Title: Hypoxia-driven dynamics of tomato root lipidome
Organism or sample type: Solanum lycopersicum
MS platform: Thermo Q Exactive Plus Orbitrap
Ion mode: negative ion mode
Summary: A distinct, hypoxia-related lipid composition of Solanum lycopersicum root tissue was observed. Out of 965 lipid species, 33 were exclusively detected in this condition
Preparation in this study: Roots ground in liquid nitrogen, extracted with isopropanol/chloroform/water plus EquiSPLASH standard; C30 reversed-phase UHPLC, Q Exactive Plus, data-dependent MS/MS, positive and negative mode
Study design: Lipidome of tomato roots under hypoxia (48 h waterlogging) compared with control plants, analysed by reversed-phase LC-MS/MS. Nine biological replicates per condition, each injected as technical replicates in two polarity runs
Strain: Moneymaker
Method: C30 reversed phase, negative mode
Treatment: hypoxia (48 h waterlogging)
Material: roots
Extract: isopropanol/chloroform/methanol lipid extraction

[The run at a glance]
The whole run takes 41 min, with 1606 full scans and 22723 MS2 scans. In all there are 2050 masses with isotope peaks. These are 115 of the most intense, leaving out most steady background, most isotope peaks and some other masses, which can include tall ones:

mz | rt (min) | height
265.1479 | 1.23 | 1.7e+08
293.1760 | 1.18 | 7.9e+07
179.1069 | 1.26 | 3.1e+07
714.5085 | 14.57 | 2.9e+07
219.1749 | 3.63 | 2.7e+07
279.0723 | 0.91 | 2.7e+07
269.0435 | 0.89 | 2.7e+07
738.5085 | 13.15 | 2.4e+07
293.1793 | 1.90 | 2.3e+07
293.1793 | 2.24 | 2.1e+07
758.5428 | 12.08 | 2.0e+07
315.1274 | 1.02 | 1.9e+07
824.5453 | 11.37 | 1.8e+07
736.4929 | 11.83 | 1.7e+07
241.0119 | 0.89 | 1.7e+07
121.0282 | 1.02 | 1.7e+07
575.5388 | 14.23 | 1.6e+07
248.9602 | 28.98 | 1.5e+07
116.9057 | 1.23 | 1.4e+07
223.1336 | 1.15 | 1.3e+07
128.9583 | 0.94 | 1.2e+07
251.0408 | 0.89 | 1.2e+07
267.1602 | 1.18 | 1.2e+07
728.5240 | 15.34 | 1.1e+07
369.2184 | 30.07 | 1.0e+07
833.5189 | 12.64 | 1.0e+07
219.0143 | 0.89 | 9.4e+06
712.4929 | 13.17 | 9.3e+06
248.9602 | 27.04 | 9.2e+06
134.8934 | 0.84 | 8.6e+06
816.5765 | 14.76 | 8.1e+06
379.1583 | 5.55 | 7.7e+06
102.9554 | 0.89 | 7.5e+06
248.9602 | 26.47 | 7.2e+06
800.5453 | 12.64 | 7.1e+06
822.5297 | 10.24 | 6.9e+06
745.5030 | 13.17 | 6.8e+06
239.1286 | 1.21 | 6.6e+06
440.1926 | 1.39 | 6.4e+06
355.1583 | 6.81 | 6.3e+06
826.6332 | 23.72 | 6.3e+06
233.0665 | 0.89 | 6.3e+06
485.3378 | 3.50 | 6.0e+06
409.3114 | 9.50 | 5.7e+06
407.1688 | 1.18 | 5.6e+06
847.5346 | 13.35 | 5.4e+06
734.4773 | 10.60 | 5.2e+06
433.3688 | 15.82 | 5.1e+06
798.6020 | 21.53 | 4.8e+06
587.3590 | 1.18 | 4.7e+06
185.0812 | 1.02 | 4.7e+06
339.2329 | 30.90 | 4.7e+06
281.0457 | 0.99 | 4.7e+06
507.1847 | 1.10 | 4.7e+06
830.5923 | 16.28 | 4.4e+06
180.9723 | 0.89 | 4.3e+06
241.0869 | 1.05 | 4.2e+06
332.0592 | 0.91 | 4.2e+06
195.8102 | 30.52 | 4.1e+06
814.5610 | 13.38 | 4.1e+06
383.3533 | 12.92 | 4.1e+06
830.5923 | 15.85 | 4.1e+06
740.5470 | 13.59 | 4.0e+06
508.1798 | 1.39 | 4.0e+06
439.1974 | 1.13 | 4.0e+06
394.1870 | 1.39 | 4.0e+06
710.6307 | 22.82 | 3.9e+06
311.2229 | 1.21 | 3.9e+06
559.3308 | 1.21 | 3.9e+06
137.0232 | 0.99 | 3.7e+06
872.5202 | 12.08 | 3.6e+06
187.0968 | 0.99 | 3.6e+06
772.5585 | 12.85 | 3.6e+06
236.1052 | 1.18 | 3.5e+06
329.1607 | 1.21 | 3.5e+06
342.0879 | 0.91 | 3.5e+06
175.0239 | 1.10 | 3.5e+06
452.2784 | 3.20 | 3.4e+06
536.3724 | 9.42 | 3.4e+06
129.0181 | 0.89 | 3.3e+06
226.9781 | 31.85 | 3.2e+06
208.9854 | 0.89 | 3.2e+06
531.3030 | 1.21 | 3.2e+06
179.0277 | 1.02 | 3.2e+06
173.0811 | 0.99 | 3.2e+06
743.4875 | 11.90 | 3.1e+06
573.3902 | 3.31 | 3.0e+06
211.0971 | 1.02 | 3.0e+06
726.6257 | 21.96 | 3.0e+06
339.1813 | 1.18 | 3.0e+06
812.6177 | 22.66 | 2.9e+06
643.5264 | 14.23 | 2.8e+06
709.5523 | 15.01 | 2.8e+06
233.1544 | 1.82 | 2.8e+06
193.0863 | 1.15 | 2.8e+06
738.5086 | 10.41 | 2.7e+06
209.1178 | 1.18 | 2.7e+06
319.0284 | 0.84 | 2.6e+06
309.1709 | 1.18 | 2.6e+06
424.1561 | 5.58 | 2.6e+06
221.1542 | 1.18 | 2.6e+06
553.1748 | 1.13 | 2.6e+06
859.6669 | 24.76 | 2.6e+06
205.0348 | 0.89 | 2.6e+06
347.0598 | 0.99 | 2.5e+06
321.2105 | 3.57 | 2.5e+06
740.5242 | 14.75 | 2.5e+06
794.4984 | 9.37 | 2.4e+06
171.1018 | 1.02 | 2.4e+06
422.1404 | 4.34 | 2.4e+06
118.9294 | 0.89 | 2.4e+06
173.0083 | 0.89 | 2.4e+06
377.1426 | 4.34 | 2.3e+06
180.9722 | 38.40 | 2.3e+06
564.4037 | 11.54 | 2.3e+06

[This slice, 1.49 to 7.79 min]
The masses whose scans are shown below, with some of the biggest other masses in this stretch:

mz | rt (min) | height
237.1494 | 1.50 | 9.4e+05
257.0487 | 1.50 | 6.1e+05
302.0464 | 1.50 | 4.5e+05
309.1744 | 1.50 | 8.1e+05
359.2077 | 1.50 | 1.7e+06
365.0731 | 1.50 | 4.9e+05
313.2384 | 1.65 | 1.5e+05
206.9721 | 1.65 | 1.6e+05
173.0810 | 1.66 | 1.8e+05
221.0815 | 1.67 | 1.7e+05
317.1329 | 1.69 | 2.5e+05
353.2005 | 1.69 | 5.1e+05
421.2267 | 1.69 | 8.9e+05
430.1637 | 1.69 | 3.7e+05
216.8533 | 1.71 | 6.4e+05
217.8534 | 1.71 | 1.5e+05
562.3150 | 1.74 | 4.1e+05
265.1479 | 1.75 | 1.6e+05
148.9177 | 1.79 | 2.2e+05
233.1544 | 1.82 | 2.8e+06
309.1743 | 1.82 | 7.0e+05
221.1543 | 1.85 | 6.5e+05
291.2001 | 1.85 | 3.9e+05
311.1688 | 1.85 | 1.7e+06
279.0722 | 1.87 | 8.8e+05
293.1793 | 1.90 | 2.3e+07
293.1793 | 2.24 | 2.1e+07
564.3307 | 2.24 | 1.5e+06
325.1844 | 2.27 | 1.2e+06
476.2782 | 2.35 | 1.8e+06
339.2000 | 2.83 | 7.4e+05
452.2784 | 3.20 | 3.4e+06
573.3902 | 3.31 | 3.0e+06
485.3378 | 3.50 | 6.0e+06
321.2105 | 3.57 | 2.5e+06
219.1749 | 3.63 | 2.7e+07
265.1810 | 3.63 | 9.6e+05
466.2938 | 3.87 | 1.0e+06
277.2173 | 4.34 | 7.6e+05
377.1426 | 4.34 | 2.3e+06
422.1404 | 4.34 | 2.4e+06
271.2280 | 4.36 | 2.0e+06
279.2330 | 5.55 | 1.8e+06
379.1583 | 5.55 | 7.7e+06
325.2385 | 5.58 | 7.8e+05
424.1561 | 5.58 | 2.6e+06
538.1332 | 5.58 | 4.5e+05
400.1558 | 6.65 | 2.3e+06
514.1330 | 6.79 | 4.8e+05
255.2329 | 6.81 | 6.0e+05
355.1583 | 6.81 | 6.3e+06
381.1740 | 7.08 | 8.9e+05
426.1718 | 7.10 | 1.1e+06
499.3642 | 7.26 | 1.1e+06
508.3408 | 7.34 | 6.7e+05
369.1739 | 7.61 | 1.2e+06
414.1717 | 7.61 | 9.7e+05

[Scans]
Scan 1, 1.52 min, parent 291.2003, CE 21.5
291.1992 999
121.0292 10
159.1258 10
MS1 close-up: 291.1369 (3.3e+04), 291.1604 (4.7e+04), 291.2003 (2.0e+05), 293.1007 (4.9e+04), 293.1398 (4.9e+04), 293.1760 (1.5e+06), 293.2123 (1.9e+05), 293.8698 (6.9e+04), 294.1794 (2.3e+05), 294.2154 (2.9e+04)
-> Ion formula C15H31O3S-; adduct and structure open. This scan alone may not settle the call.

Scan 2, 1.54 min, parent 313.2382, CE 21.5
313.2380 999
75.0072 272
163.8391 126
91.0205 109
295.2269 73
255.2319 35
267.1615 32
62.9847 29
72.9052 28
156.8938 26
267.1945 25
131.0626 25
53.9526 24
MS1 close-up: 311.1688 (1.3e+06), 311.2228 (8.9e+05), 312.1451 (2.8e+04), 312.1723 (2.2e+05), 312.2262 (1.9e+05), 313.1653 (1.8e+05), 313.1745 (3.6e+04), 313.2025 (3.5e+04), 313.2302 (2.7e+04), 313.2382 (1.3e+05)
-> Tentative composition C18H33O4-. The spectrum may be mixed.

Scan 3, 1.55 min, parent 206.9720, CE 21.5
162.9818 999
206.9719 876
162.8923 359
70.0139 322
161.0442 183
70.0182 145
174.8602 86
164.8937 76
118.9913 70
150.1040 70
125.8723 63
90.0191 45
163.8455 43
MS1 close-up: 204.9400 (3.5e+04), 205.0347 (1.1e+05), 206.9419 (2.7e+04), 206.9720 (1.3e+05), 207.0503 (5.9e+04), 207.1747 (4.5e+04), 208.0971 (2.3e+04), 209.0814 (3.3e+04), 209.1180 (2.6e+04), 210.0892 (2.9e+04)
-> Likely inorganic or metal-containing ion. The spectrum may be mixed.

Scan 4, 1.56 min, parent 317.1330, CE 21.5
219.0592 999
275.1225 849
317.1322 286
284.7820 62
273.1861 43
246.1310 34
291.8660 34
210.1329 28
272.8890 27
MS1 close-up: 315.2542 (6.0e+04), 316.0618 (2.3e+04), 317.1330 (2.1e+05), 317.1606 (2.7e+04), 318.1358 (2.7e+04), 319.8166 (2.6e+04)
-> Likely formula C17H22N2O2S ([M-H]-, ion C17H21N2O2S-). This scan alone may not settle the call.
Annotated peaks: 219.0592: C11H11N2OS-; 275.1225: C15H19N2OS-; 317.1322: precursor

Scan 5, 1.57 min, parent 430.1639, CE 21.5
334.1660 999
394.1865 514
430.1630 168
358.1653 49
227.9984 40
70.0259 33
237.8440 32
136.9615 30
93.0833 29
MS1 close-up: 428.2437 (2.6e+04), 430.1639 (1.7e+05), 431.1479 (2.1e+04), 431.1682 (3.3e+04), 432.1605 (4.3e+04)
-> Tentative composition C20H29ClNO7-. This ion alone may not settle the call.
Annotated peaks: 334.1660: C18H24NO5-; 358.1653: C20H24NO5-; 394.1865: C20H28NO7-; 430.1630: precursor

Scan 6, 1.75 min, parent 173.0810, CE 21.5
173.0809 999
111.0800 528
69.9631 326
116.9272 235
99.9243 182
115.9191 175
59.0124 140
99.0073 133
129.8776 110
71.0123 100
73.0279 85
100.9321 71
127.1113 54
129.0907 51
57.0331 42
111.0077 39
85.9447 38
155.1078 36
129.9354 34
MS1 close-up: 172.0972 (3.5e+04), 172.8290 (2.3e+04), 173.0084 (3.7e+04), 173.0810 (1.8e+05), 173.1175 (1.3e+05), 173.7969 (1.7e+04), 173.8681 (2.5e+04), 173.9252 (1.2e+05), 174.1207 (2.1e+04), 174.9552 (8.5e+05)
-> Likely inorganic or metal-containing ion. This scan alone may not settle the call. The spectrum may be mixed.

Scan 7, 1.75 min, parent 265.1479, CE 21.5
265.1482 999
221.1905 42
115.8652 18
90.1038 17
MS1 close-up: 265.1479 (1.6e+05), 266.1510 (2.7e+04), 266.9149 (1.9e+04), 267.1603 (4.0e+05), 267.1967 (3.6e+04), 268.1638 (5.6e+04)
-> Ion formula C12H25O4S-; adduct and structure open. This scan alone may not settle the call.

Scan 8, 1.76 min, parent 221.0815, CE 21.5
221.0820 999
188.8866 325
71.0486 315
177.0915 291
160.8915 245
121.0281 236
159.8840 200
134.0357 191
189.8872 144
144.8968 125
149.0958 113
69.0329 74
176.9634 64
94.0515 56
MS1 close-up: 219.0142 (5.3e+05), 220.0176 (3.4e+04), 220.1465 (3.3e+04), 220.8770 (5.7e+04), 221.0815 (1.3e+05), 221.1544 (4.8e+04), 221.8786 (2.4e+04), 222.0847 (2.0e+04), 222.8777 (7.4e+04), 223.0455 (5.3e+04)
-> Tentatively Monobutyl phthalate, CCCCOC(=O)c1ccccc1C(=O)O (C12H14O4, [M-H]-).

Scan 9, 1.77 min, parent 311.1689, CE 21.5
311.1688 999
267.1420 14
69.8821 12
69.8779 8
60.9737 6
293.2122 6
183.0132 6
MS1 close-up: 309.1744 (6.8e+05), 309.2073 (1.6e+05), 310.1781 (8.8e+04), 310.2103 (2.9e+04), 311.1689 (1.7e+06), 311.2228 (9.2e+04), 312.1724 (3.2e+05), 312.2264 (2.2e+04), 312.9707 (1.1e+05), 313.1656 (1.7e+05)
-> Tentative composition C17H27O3S-. This scan alone may not settle the call.

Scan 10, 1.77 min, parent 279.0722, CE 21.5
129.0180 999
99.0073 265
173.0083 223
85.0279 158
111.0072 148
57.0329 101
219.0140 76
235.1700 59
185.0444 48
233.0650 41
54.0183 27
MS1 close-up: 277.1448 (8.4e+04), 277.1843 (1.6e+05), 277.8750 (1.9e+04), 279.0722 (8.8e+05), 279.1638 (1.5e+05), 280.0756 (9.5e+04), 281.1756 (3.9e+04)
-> Ion formula C10H15O9-; adduct and structure open.

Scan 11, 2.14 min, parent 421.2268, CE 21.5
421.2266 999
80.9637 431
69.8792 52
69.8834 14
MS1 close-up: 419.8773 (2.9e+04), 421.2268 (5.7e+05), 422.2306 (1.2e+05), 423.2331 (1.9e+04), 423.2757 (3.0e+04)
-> Tentatively Docusate, CCCCC(CC)COC(=O)CC(C(=O)OCC(CC)CCCC)S(=O)(=O)O (C20H38O7S, [M-H]-).

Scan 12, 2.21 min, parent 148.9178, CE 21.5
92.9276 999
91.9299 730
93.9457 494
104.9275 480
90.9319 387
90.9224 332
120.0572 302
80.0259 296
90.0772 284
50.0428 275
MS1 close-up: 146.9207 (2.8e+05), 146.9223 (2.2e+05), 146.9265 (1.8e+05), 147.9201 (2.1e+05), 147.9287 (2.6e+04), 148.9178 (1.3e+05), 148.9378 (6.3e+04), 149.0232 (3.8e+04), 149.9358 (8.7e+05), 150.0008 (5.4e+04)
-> Likely inorganic or metal-containing ion.

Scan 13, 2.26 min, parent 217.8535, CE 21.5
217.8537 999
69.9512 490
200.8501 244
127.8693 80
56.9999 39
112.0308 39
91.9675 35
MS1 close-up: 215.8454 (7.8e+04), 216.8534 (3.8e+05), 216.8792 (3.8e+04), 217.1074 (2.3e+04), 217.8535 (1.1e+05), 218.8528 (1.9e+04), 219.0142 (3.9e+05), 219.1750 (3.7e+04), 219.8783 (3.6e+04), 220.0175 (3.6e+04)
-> Likely inorganic or metal-containing ion.

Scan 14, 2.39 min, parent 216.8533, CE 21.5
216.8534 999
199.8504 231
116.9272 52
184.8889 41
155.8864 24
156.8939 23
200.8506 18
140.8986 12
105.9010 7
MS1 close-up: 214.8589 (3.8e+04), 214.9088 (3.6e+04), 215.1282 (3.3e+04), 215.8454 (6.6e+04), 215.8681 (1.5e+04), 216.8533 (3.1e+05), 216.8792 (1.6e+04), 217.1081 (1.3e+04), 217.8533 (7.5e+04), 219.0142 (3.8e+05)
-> Likely inorganic or metal-containing ion.

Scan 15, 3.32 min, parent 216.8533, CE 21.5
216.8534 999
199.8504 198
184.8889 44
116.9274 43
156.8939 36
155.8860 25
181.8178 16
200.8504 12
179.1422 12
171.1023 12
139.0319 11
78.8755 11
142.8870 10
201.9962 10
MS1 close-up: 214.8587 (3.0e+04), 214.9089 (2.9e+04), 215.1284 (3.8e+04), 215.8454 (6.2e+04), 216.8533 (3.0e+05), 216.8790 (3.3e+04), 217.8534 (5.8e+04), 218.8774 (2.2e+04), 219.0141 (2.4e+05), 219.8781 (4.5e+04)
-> Likely inorganic or metal-containing ion.

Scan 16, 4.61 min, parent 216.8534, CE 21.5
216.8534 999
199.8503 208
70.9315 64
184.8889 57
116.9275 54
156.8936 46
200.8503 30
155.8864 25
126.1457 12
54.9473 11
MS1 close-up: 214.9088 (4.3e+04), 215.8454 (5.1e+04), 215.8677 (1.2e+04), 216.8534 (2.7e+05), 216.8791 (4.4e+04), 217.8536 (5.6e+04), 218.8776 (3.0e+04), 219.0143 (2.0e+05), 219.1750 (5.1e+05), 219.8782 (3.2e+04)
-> Likely inorganic or metal-containing ion.

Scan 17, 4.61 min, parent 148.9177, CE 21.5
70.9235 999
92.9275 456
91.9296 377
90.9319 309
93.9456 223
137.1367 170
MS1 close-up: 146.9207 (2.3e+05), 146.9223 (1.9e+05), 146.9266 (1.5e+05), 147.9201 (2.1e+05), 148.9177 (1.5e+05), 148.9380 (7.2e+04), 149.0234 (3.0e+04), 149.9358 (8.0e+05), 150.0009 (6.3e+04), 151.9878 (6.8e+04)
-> Likely inorganic or metal-containing ion.

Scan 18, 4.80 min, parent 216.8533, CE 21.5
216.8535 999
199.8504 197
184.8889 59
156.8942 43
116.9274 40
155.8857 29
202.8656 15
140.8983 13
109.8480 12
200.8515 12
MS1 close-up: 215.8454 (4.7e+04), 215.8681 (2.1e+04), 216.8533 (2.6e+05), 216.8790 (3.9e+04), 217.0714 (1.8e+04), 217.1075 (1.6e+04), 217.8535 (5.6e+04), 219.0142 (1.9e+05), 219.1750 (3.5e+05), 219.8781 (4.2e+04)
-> Likely inorganic or metal-containing ion.

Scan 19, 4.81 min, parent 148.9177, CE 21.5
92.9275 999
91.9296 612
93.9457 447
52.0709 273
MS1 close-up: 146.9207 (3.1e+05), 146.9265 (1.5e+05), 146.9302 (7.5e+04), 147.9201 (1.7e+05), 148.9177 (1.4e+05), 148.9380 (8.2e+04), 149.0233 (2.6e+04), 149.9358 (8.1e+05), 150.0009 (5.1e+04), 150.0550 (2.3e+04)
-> Likely inorganic or metal-containing ion. This scan alone may not settle the call.

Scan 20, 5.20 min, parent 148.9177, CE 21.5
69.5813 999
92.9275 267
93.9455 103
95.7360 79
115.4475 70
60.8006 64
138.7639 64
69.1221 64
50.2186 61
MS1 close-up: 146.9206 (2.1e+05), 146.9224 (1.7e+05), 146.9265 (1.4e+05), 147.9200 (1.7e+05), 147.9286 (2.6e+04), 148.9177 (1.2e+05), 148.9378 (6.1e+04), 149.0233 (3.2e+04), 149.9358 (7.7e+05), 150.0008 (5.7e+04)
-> Likely inorganic or metal-containing ion. This scan alone may not settle the call.

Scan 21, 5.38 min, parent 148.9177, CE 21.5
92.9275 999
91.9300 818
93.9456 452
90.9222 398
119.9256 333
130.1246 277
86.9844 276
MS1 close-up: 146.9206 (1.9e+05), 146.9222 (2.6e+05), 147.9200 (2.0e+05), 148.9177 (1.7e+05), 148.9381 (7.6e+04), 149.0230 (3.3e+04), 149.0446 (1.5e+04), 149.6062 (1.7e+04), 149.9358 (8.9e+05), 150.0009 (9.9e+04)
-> Likely inorganic or metal-containing ion.

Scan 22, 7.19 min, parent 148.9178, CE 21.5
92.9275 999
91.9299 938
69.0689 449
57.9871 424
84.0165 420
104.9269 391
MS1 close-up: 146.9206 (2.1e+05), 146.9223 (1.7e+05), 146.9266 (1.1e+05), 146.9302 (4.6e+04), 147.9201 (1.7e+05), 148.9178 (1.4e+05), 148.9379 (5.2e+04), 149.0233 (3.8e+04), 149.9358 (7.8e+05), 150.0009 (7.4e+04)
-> Likely inorganic or metal-containing ion.

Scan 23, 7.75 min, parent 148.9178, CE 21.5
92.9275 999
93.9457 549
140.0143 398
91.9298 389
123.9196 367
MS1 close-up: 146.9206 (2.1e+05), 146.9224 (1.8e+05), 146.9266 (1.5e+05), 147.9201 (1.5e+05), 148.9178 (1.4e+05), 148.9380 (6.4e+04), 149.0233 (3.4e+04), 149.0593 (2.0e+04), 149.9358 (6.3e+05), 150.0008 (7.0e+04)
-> Likely inorganic or metal-containing ion.

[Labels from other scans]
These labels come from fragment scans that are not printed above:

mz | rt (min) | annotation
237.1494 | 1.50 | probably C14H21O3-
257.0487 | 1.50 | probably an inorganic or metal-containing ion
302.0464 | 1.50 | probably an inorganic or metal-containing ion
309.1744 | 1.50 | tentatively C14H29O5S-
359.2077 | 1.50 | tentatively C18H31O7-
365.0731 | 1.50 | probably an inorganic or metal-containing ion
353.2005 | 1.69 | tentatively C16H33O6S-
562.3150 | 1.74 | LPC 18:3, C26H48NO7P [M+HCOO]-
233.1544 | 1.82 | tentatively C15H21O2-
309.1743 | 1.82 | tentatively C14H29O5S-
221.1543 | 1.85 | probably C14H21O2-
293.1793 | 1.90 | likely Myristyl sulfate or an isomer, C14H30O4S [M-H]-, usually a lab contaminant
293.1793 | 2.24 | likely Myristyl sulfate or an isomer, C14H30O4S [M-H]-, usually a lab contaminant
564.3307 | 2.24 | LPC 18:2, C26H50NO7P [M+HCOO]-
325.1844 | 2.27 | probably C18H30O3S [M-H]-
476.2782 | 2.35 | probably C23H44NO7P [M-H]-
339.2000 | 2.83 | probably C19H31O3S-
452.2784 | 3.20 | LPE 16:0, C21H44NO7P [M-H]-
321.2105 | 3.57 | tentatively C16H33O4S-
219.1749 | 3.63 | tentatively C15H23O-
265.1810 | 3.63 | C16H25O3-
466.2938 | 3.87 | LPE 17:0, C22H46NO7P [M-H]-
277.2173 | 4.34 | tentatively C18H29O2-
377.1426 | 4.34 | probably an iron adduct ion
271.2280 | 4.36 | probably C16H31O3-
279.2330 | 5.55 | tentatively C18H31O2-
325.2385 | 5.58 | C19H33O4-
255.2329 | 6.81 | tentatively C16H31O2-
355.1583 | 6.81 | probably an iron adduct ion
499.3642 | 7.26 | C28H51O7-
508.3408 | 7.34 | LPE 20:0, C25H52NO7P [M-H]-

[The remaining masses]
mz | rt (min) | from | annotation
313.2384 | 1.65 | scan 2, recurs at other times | tentatively C18H33O4- (the spectrum may be mixed) (perhaps background, or a peak's tail)
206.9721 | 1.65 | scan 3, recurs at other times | probably an inorganic or metal-containing ion (perhaps background, or a peak's tail)
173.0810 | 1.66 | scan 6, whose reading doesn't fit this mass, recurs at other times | no label (perhaps background, or a peak's tail)
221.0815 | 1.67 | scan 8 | tentatively Monobutyl phthalate, C12H14O4 [M-H]-, usually a lab contaminant
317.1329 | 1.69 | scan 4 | probably C17H22N2O2S [M-H]-
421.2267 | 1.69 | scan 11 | tentatively Docusate, C20H38O7S [M-H]-, usually a lab contaminant
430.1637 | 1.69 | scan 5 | tentatively C20H29ClNO7-
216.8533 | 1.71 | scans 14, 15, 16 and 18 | probably an inorganic or metal-containing ion
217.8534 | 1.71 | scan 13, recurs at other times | probably an inorganic or metal-containing ion (perhaps background, or a peak's tail)
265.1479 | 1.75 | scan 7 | probably C12H25O4S-
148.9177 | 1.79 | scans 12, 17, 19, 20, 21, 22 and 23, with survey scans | probably an isotope peak of 146.9206
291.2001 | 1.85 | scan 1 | probably C15H31O3S-
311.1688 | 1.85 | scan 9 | tentatively C17H27O3S-
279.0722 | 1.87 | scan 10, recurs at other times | probably C10H15O9- (perhaps background, or a peak's tail)
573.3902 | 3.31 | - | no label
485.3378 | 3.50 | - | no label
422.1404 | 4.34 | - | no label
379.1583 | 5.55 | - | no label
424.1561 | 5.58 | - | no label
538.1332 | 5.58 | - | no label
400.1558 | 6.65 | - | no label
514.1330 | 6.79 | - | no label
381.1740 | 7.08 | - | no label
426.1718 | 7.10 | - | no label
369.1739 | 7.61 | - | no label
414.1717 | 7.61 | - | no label